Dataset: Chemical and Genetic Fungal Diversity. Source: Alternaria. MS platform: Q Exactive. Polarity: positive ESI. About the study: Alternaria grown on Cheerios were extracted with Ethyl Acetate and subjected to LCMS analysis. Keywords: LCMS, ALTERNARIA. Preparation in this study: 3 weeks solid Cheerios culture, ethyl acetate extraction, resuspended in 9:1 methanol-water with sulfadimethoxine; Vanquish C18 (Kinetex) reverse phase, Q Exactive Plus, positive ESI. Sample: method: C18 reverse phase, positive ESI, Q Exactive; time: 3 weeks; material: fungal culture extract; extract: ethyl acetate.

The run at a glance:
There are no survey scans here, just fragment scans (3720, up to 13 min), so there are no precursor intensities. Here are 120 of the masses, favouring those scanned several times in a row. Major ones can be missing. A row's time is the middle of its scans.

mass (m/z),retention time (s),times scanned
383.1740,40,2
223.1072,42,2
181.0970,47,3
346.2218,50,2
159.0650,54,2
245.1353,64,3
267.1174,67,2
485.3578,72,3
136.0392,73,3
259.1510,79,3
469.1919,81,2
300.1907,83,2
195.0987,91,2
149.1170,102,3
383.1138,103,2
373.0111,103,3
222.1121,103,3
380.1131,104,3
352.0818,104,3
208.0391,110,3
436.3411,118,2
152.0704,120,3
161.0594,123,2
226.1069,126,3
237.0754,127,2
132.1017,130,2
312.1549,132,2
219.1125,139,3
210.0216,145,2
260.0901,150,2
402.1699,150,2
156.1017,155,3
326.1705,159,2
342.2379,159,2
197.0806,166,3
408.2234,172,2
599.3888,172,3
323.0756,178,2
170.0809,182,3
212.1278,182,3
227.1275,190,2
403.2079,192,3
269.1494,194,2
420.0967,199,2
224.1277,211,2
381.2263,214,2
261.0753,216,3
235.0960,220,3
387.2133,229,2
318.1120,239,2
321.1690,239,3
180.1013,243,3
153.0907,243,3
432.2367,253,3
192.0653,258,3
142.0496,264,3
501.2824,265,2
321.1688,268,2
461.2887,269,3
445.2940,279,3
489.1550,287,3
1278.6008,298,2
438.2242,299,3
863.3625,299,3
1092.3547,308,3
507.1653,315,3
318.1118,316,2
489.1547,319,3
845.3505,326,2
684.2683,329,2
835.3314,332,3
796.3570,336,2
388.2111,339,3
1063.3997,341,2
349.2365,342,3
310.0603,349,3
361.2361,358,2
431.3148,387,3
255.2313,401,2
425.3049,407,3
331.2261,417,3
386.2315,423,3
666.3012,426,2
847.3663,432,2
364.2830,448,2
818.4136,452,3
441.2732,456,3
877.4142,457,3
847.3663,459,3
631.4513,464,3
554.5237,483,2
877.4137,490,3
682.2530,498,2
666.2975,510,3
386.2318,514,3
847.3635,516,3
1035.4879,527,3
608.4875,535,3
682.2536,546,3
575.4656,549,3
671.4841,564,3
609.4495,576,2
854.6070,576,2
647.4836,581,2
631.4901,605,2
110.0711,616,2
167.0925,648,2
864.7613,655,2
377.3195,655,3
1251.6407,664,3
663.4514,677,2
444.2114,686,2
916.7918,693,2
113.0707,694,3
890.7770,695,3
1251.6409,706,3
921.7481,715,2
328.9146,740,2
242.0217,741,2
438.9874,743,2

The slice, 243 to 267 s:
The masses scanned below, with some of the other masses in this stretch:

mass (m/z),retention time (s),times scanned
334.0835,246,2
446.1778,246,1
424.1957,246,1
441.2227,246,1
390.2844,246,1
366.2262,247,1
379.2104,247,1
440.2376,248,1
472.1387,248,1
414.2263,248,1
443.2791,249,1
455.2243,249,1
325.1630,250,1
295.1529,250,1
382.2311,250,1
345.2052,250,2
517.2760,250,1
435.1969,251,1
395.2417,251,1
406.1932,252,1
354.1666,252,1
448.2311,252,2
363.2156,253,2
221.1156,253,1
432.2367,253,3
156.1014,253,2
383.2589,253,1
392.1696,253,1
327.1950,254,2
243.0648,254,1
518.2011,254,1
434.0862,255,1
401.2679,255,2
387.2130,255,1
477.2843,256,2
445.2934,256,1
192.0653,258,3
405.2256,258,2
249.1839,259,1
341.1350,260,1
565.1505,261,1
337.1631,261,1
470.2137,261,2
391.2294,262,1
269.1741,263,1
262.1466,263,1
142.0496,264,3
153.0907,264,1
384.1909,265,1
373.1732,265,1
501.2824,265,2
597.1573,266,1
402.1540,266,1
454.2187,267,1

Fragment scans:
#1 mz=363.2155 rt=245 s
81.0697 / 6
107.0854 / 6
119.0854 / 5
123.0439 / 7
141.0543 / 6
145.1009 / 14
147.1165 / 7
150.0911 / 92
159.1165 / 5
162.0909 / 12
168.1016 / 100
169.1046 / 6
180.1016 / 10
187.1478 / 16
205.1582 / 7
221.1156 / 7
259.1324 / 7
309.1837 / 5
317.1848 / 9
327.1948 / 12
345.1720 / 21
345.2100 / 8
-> The ion is C21H31O5+. A better scan would help confirm this. Much of the strong signal is not assigned to this ion.

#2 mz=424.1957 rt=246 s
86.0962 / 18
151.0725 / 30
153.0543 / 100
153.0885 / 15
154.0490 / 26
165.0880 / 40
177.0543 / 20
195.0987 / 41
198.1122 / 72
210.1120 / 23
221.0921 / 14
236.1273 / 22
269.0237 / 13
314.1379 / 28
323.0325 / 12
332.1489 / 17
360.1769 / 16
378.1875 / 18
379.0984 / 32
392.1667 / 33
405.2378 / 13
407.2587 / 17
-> Ion formula probably C21H30NO8+.

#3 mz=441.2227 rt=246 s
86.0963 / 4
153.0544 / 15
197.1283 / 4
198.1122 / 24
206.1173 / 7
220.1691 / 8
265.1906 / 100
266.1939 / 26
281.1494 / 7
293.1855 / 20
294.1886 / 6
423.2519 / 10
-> Ion formula probably C21H33N2O8+. Another ion of the same compound would help confirm this.

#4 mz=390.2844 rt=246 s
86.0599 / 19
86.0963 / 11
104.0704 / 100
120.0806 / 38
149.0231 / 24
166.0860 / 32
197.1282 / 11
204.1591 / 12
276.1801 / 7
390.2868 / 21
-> Ion formula probably C20H40NO6+. Another ion of the same compound would help confirm this.

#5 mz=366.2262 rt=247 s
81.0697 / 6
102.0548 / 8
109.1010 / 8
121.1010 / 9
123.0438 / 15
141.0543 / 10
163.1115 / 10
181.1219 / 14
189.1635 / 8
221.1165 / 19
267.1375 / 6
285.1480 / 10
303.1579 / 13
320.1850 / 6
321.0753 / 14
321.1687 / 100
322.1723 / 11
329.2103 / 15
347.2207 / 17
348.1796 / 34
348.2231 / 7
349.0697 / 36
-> C20H32NO5+; most likely C20H28O5 as [M+NH4]+. No structure assigned.

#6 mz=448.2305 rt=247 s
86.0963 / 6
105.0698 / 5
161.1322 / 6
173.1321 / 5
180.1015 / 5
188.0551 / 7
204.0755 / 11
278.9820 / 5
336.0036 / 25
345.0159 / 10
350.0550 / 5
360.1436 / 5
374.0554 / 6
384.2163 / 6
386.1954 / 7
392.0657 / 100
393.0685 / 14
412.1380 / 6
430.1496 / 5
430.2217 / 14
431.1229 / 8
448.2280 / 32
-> Ion formula probably C24H34NO7+. A better scan would help confirm this. Much of the strong signal is not assigned to this ion.

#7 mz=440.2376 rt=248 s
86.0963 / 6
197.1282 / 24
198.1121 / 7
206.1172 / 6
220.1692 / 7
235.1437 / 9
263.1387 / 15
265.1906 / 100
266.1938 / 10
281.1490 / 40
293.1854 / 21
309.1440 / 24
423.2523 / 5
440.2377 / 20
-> Ranked ion formulas (unconfirmed): C21H34N3O7+, score 0.39. Small ions: 86.0963 C5H12N+.

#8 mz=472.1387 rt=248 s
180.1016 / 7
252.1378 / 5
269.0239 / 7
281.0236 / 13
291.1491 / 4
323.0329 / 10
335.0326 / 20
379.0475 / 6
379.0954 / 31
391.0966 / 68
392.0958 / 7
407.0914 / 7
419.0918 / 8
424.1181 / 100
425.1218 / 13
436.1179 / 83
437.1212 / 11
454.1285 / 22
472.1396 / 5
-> Precursor loses H2O to 454.1285, 2 H2O to 436.1179.

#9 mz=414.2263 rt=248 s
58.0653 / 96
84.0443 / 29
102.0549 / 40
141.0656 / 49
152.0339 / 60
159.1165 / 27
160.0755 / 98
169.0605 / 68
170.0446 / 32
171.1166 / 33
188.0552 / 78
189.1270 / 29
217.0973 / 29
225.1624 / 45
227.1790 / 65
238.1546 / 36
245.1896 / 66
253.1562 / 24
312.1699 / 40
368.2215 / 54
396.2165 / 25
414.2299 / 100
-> Precursor loses H2O to 396.2165, CH2O2 to 368.2215. Small ions: 171.1166 C13H15+, 169.0605 C7H9N2O3+, 141.0656 C6H9N2O2+, 102.0549 C4H8NO2+, 58.0653 C3H8N+.

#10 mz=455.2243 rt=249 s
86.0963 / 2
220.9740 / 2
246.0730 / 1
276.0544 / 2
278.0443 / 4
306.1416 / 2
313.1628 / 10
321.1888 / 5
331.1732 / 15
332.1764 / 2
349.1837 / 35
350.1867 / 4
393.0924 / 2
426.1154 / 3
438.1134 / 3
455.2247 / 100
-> C22H32N4NaO5+; most likely C22H32N4O5 as [M+Na]+. No structure assigned.
Chance of each structure for C22H32N4O5 [M+Na]+:
  0.51 CC(C)CC1NC(=O)C(C)N(C)C(=O)CNC(=O)C(C(O)c2ccccc2)N(C)C1=O
  0.49 something else

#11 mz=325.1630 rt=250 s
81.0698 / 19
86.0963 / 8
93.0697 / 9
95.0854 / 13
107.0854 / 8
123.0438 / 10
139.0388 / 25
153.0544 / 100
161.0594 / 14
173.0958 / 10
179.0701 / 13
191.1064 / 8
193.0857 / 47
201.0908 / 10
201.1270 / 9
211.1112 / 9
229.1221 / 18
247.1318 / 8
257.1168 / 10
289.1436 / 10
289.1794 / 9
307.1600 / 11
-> C17H25O6+; most likely C17H24O6 as [M+H]+. No structure assigned.

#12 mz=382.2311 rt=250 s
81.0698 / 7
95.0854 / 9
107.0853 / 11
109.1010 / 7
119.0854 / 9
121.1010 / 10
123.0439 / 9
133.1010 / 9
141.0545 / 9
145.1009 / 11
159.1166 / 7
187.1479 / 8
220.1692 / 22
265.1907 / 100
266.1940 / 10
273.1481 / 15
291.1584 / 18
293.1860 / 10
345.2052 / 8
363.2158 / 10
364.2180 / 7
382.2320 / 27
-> Small ions: 145.1009 C11H13+, 123.0439 C7H7O2+, 121.1010 C9H13+, 119.0854 C9H11+, 107.0853 C8H11+.

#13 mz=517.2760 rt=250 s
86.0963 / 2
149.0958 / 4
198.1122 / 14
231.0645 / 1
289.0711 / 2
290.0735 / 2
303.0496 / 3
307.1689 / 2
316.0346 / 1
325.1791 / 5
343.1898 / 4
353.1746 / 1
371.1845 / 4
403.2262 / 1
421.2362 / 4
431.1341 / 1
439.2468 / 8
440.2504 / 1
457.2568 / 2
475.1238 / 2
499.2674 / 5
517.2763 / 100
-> Small ions: 149.0958 C10H13O+, 86.0963 C5H12N+.

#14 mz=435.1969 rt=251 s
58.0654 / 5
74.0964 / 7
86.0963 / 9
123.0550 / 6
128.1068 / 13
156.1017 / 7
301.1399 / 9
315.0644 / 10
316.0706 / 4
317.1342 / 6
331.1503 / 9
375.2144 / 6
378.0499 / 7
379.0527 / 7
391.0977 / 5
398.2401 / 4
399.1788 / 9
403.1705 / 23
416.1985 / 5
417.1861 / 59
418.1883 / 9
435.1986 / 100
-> Ranked ion formulas (unconfirmed): C18H31N2O10+, score 0.69. If right, neutral C18H30N2O10, [M+H]+. Precursor loses H2O to 417.1861, CH4O to 403.1705. Small ions: 156.1017 C8H14NO2+, 128.1068 C7H14NO+, 123.0550 C6H7N2O+, 86.0963 C5H12N+, 74.0964 C4H12N+.

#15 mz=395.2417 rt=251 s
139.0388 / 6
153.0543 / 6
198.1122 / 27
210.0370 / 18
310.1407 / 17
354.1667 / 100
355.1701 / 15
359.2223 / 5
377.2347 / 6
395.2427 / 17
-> The ion is C22H35O6+. A better scan would help confirm this. Much of the strong signal is not assigned to this ion.

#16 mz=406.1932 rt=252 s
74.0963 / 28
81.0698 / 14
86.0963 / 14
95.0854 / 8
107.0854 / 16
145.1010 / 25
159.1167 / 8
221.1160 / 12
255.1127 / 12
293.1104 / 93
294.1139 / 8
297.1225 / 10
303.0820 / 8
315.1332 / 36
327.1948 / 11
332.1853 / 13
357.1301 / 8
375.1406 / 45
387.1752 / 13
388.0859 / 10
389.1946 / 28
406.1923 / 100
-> Small ions: 145.1010 C11H13+, 107.0854 C8H11+, 86.0963 C5H12N+, 81.0698 C6H9+, 74.0963 C4H12N+.

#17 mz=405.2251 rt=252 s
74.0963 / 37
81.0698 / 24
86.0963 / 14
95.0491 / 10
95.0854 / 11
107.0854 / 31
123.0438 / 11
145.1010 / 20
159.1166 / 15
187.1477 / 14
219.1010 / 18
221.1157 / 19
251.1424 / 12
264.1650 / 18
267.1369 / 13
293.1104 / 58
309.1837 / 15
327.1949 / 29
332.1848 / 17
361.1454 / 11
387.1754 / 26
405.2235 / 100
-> Small ions: 159.1166 C12H15+, 145.1010 C11H13+, 107.0854 C8H11+, 81.0698 C6H9+, 74.0963 C4H12N+.

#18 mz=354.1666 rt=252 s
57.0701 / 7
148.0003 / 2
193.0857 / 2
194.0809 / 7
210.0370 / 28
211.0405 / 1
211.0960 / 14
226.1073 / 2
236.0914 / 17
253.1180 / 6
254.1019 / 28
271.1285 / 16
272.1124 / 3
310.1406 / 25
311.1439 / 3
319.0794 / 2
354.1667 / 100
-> C19H25NNaO4+; most likely C19H25NO4 as [M+Na]+. No structure assigned.

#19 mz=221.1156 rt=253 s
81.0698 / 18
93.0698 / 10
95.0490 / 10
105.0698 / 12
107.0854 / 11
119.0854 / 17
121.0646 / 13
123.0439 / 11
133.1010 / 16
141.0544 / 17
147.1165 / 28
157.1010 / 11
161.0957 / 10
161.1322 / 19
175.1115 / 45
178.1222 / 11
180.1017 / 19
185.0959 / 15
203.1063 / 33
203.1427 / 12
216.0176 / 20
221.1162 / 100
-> C13H17O3+; most likely C13H16O3 as [M+H]+. No structure assigned.

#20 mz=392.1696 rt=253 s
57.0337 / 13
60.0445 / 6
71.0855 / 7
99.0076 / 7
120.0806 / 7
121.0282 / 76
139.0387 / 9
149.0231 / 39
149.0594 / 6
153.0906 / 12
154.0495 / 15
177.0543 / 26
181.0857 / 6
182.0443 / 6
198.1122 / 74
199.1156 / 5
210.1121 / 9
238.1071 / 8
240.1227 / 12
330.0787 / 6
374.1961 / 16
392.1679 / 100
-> C20H26NO7+; most likely C20H25NO7 as [M+H]+. No structure assigned.

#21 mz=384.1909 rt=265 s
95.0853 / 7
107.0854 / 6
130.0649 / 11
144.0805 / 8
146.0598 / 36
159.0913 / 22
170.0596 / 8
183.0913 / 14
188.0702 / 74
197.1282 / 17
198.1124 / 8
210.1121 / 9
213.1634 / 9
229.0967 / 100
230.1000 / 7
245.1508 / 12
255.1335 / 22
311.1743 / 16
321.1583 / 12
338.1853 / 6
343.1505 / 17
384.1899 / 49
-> C21H26N3O4+; most likely C21H25N3O4 as [M+H]+. No structure assigned.

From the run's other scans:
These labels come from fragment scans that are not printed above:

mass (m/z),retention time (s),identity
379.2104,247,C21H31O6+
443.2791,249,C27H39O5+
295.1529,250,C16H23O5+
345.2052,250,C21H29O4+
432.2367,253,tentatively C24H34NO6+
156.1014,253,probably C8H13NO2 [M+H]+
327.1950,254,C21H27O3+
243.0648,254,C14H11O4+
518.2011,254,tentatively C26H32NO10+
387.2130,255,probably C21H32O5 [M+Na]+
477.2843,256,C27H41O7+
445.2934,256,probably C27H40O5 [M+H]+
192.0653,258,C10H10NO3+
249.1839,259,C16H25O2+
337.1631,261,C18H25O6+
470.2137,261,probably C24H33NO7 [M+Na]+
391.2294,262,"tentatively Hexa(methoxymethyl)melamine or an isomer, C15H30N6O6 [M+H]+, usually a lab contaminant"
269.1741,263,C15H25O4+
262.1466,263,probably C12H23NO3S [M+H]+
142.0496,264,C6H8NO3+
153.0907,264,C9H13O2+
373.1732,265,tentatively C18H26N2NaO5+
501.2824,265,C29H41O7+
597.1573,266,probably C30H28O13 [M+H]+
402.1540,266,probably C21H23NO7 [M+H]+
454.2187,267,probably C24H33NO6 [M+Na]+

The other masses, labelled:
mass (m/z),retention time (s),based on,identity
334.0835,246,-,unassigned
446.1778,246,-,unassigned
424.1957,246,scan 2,tentatively C21H30NO8+
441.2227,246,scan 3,tentatively C21H33N2O8+
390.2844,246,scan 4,tentatively C20H40NO6+
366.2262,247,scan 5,probably C20H28O5 [M+NH4]+
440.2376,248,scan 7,unassigned
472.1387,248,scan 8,unassigned
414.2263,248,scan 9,unassigned
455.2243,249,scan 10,probably C22H32N4O5 [M+Na]+
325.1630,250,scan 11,probably C17H24O6 [M+H]+
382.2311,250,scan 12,unassigned
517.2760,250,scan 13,unassigned
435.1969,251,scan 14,unassigned
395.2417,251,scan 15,probably C22H35O6+ (the spectrum may be mixed)
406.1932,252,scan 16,unassigned
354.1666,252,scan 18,probably C19H25NO4 [M+Na]+
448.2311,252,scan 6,tentatively C24H34NO7+ (the spectrum may be mixed)
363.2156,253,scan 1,probably C21H31O5+ (the spectrum may be mixed)
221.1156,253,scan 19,probably C13H16O3 [M+H]+
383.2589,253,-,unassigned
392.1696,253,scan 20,probably C20H25NO7 [M+H]+
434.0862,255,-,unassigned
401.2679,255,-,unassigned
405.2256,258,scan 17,unassigned
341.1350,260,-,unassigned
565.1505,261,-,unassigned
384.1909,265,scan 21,probably C21H25N3O4 [M+H]+